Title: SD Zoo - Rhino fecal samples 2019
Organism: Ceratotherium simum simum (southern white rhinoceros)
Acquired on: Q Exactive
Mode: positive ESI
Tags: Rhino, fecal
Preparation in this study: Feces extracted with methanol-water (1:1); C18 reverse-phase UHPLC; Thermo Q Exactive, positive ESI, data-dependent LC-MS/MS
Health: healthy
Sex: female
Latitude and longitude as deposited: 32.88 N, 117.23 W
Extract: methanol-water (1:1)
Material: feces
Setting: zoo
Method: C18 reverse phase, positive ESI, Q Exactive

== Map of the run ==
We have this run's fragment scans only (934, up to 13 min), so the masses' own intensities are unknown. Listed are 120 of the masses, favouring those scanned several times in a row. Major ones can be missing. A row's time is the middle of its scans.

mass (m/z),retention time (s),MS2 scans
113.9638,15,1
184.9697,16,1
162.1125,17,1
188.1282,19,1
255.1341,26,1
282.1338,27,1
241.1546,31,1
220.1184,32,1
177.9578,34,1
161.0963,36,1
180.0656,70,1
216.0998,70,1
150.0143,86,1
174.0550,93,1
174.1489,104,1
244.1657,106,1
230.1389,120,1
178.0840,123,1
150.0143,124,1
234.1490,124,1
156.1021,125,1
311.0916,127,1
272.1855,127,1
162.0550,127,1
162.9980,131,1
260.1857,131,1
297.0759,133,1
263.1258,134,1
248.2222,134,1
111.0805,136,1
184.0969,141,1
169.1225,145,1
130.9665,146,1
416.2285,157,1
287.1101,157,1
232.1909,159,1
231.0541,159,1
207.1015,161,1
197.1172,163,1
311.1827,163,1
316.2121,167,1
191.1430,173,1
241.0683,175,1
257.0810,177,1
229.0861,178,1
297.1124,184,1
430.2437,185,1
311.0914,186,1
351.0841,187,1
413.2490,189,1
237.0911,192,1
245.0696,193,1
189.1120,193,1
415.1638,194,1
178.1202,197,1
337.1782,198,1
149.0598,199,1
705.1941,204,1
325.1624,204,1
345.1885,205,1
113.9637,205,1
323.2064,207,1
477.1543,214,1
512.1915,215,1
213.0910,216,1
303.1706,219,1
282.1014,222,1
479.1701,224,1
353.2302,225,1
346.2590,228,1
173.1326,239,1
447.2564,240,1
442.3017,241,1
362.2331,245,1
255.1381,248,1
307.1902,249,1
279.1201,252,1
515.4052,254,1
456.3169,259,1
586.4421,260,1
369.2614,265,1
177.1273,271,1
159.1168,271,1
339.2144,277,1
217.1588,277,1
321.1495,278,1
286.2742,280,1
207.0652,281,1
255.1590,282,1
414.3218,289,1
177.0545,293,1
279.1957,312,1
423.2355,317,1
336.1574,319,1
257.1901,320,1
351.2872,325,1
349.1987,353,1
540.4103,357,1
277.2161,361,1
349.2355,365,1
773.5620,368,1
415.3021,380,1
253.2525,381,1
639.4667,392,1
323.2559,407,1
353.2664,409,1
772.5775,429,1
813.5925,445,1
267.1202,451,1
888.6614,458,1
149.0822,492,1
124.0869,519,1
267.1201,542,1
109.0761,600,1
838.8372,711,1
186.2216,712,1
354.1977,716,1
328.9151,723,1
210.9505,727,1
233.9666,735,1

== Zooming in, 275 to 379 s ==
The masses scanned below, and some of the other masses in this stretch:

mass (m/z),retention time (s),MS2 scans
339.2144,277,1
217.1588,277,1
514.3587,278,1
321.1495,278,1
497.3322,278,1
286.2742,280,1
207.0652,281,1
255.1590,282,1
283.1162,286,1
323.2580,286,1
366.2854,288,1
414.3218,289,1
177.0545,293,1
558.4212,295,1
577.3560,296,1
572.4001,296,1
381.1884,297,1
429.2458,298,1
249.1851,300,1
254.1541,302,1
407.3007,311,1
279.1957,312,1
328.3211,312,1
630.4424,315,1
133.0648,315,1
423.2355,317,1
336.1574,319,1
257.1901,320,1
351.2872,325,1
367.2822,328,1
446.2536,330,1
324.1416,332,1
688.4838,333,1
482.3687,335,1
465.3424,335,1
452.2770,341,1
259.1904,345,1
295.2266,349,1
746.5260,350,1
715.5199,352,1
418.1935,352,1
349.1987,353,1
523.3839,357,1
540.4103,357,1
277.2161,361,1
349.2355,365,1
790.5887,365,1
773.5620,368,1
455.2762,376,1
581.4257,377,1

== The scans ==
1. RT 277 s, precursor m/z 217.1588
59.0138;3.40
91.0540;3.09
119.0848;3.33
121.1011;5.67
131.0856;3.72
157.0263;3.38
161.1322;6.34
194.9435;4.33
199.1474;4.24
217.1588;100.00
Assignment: The ion is C15H21O+.

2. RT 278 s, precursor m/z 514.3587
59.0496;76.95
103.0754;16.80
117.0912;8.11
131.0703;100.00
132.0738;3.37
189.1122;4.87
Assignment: Likely formula C24H48O10 ([M+NH4]+, ion C24H52NO10+).
Candidates for C24H48O10 [M+NH4]+, with the chance of each:
  16% CC(O)COC(C)COC(C)COC(C)COC(C)COC(C)COC(C)COC(C)C(=O)O (in silico)
  8% CC(O)COC(C)COC(C)COC(C)C(=O)OC(C)COC(C)COC(C)COC(C)CO
  4% CC(O)COC(C)COC(C)COC(C)COC(C)COC(C)COC(C)COCCC(=O)O
  72% none of these

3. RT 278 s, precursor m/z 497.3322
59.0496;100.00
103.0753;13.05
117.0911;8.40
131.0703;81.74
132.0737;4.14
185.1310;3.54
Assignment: Elutes with scan 2, and together they fit one molecule, C24H48O10, as [M+NH4]+ there and [M+H]+ here. So this ion is probably C24H49O10+.

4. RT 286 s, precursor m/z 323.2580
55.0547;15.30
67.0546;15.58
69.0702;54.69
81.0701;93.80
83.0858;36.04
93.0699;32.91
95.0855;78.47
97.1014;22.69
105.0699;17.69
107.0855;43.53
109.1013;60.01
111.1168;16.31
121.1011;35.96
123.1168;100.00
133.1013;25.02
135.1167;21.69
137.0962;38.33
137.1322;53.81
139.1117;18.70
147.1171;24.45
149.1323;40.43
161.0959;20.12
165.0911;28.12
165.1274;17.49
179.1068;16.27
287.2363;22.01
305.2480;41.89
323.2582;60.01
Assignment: Level 3: related to FA 20:3, with +O (+15.9949 Da). Likely C20H34O3, observed as [M+H]+. Suggests an extra oxygen (hydroxylated or oxidized form). Treat the relationship as a lead only.

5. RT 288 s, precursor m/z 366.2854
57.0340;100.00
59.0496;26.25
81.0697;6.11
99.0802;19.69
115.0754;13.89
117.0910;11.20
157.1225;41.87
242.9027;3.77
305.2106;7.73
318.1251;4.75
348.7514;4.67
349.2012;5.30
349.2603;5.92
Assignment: Likely formula C18H36O6 ([M+NH4]+, ion C18H40NO6+).
Candidates for C18H36O6 [M+NH4]+, with the chance of each:
  38% C=CCOCC(C)OCC(C)OCC(C)OCC(C)OCC(C)O
  17% C=CCOC(C)COC(C)COC(C)COC(C)COC(C)CO
  16% CC1COC(C)COC(C)COC(C)COC(C)COC(C)CO1
  29% none of these

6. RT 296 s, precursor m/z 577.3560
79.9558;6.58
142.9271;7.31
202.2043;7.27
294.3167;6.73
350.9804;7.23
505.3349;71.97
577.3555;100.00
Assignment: Likely formula C27H54O11 ([M+Na]+, ion C27H54NaO11+). Another ion of the same compound would help confirm this.

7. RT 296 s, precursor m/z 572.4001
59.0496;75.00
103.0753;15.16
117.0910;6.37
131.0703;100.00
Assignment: Elutes with scan 6, and together they fit one molecule, C27H54O11, as [M+Na]+ there and [M+NH4]+ here. That would make the ion C27H58NO11+.
Candidates for C27H54O11 [M+NH4]+, with the chance of each:
  10% CC(O)COC(C)COC(C)COC(C)COC(C)COC(C)COC(C)COC(C)COC(C)C(=O)O (in silico)
  8% CC(O)COC(C)COC(C)COC(C)C(=O)OC(C)COC(C)COC(C)COC(C)COC(C)CO
  7% CC(O)COC(C)COC(C)COC(C)COC(C)COC(C)COC(C)COC(C)COCCC(=O)O
  75% none of these

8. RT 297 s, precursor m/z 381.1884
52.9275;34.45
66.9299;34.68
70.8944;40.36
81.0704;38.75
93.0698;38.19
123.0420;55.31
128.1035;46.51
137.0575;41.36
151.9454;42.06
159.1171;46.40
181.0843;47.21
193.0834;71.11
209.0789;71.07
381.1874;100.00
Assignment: Ion formula probably C18H30NaO7+.

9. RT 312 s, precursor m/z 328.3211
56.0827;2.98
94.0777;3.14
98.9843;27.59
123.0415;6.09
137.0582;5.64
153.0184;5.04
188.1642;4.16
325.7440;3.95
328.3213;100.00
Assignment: Ion formula probably C20H42NO2+.

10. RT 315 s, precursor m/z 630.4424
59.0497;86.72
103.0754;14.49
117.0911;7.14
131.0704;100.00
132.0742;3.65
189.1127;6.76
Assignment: Likely formula C30H60O12 ([M+NH4]+, ion C30H64NO12+).
Candidates for C30H60O12 [M+NH4]+, with the chance of each:
  11% CC(O)COC(C)COC(C)COC(C)COC(C)COC(C)COC(C)COC(C)COC(C)COC(C)C(=O)O (in silico)
  4% CC(O)COC(C)COC(C)COC(C)COC(C)COC(C)COC(C)COC(C)COC(C)COCCC(=O)O
  85% none of these

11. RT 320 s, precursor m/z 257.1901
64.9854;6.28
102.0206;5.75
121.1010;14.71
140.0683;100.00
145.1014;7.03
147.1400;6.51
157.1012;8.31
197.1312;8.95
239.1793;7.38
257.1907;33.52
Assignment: Ion formula probably C18H25O+. Some main peaks are unassigned, so the spectrum may be mixed.

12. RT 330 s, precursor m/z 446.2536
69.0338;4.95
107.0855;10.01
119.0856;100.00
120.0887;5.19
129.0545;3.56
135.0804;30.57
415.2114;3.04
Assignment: Likely formula C25H32O6 ([M+NH4]+, ion C25H36NO6+).
Candidates for C25H32O6 [M+NH4]+, with the chance of each:
  13% Cc1ccc(C2OC(C(O)CO)C3OC(c4ccc(C)c(C)c4)OC(C)C3O2)cc1C
  9% Cc1ccc(C2OC3COC(c4ccc(C(C)C)cc4)OC3C(C(O)CO)O2)cc1C
  5% Cc1ccc(C2OCC3OC(c4ccc(C(C)C)cc4)OC(C(O)CO)C3O2)cc1C
  73% none of these

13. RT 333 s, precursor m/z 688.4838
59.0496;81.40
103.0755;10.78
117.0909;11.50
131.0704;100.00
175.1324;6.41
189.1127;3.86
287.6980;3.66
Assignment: Likely formula C33H66O13 ([M+NH4]+, ion C33H70NO13+). Class: Organooxygen compounds.
Candidates for C33H66O13 [M+NH4]+, with the chance of each:
  10% CC(O)COC(C)COC(C)COC(C)COC(C)COC(C)COC(C)COC(C)COC(C)COC(C)COC(C)C(=O)O (in silico)
  8% CC(O)COC(C)COC(C)COC(C)COC(C)COC(C)COC(C)COC(C)COC(C)COC(C)COCCC(=O)O
  82% none of these

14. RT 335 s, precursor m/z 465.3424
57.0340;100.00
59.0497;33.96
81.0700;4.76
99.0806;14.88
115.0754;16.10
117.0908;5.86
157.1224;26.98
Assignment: The ion is C24H49O8+.

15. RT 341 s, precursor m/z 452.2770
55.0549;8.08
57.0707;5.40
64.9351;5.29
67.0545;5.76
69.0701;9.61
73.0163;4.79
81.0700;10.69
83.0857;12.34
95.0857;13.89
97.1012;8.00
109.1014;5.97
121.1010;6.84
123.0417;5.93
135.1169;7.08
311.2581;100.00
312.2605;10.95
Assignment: [M+H]+ of LPE 16:1, C21H42NO7P (rule-based lipid annotation).

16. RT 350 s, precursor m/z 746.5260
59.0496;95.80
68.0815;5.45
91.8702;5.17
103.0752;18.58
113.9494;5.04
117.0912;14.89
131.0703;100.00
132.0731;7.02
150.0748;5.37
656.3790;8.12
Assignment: Likely formula C36H72O14 ([M+NH4]+, ion C36H76NO14+). Class: Organooxygen compounds.
Candidates for C36H72O14 [M+NH4]+, with the chance of each:
  16% CC(O)COC(C)COC(C)COC(C)COC(C)COC(C)COC(C)COC(C)COC(C)COC(C)COC(C)COCCC(=O)O
  84% none of these

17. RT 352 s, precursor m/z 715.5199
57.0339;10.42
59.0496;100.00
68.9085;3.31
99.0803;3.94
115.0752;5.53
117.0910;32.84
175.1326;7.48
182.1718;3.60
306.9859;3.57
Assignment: [M+H]+ of C36H74O13, probably PPG (12), CC(O)COC(C)COC(C)COC(C)COC(C)COC(C)COC(C)COC(C)COC(C)COC(C)COC(C)COC(C)CO.
Candidates for C36H74O13 [M+H]+, with the chance of each:
  88% PPG (12), CC(O)COC(C)COC(C)COC(C)COC(C)COC(C)COC(C)COC(C)COC(C)COC(C)COC(C)COC(C)CO
  12% none of these

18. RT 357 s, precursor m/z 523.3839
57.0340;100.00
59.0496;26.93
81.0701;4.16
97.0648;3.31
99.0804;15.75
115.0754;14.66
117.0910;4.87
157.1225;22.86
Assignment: The ion is C27H55O9+. Class: Organooxygen compounds.

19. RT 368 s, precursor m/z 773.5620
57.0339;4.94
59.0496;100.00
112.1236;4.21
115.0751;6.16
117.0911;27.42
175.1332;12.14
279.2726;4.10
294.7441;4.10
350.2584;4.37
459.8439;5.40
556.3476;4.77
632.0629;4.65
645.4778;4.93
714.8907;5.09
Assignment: [M+H]+ of C39H80O14, probably CC(O)COC(C)COC(C)COC(C)COC(C)COC(C)COC(C)COC(C)COC(C)COC(C)COC(C)COC(C)COC(C)CO.
Candidates for C39H80O14 [M+H]+, with the chance of each:
  75% CC(O)COC(C)COC(C)COC(C)COC(C)COC(C)COC(C)COC(C)COC(C)COC(C)COC(C)COC(C)COC(C)CO
  25% none of these

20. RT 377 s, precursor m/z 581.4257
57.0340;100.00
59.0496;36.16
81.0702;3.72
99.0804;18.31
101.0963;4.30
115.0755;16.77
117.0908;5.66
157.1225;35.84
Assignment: The ion is C30H61O10+. Class: Organooxygen compounds.

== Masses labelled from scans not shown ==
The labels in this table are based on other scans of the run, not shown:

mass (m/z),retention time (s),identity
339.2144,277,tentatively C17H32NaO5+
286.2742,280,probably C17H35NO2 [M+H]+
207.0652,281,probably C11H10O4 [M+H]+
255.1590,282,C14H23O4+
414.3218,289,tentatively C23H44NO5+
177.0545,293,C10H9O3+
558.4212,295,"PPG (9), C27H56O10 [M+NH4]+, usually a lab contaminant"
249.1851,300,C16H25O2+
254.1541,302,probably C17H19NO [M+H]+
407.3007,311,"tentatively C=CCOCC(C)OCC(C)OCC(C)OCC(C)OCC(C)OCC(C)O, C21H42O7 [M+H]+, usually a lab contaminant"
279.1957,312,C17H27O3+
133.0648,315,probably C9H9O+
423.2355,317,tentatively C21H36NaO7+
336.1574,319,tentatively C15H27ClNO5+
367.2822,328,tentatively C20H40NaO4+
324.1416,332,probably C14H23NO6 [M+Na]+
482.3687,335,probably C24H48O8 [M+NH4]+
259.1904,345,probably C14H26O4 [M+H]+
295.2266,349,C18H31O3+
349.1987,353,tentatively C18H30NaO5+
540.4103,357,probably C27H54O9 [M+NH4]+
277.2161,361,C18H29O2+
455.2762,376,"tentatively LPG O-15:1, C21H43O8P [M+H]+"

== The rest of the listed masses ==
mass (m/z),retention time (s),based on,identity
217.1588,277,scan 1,C15H21O+
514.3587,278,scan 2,probably C24H48O10 [M+NH4]+
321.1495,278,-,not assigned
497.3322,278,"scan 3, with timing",probably [M+H]+ of the molecule that gives 514.3587 (C24H48O10)
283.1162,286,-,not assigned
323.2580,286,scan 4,probably C20H34O3 [M+H]+
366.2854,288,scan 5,probably C18H36O6 [M+NH4]+
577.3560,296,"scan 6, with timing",probably [M+Na]+ of the molecule that gives 572.4001 (C27H54O11)
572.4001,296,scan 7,probably C27H54O11 [M+NH4]+
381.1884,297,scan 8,tentatively C18H30NaO7+
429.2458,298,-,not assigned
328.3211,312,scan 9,tentatively C20H42NO2+
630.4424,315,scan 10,probably C30H60O12 [M+NH4]+
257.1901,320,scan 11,tentatively C18H25O+ (the spectrum may be mixed)
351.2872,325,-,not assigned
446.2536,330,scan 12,probably C25H32O6 [M+NH4]+
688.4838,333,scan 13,probably C33H66O13 [M+NH4]+
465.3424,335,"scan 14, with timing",probably [M+H]+ of the molecule that gives 482.3687 (C24H48O8)
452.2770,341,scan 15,"LPE 16:1, C21H42NO7P [M+H]+"
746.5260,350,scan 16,probably C36H72O14 [M+NH4]+
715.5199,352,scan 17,"likely PPG (12), C36H74O13 [M+H]+, usually a lab contaminant"
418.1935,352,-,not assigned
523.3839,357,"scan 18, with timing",probably [M+H]+ of the molecule that gives 540.4103 (C27H54O9)
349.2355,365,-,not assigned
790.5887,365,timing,"probably [M+NH4]+ of the molecule that gives 773.5620 (C39H80O14), usually a lab contaminant"
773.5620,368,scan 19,"likely CC(O)COC(C)COC(C)COC(C)COC(C)COC(C)COC(C)COC(C)COC(C)COC(C)COC(C)COC(C)COC(C)CO, C39H80O14 [M+H]+, usually a lab contaminant"
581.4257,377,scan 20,C30H61O10+

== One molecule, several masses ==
- At 278 s, 2 masses probably come from one molecule, C24H48O10: 514.3587 [M+NH4]+ and 497.3322 [M+H]+.
- At 296 s, 2 masses probably come from one molecule, C27H54O11: 572.4001 [M+NH4]+ and 577.3560 [M+Na]+.
- At 335 s, 2 masses probably come from one molecule, C24H48O8: 482.3687 [M+NH4]+ and 465.3424 [M+H]+.
- At 357 s, 2 masses probably come from one molecule, C27H54O9: 540.4103 [M+NH4]+ and 523.3839 [M+H]+.
- At 368 s, 2 masses probably come from one molecule, likely CC(O)COC(C)COC(C)COC(C)COC(C)COC(C)COC(C)COC(C)COC(C)COC(C)COC(C)COC(C)COC(C)CO (C39H80O14), usually a lab contaminant: 773.5620 [M+H]+ and 790.5887 [M+NH4]+.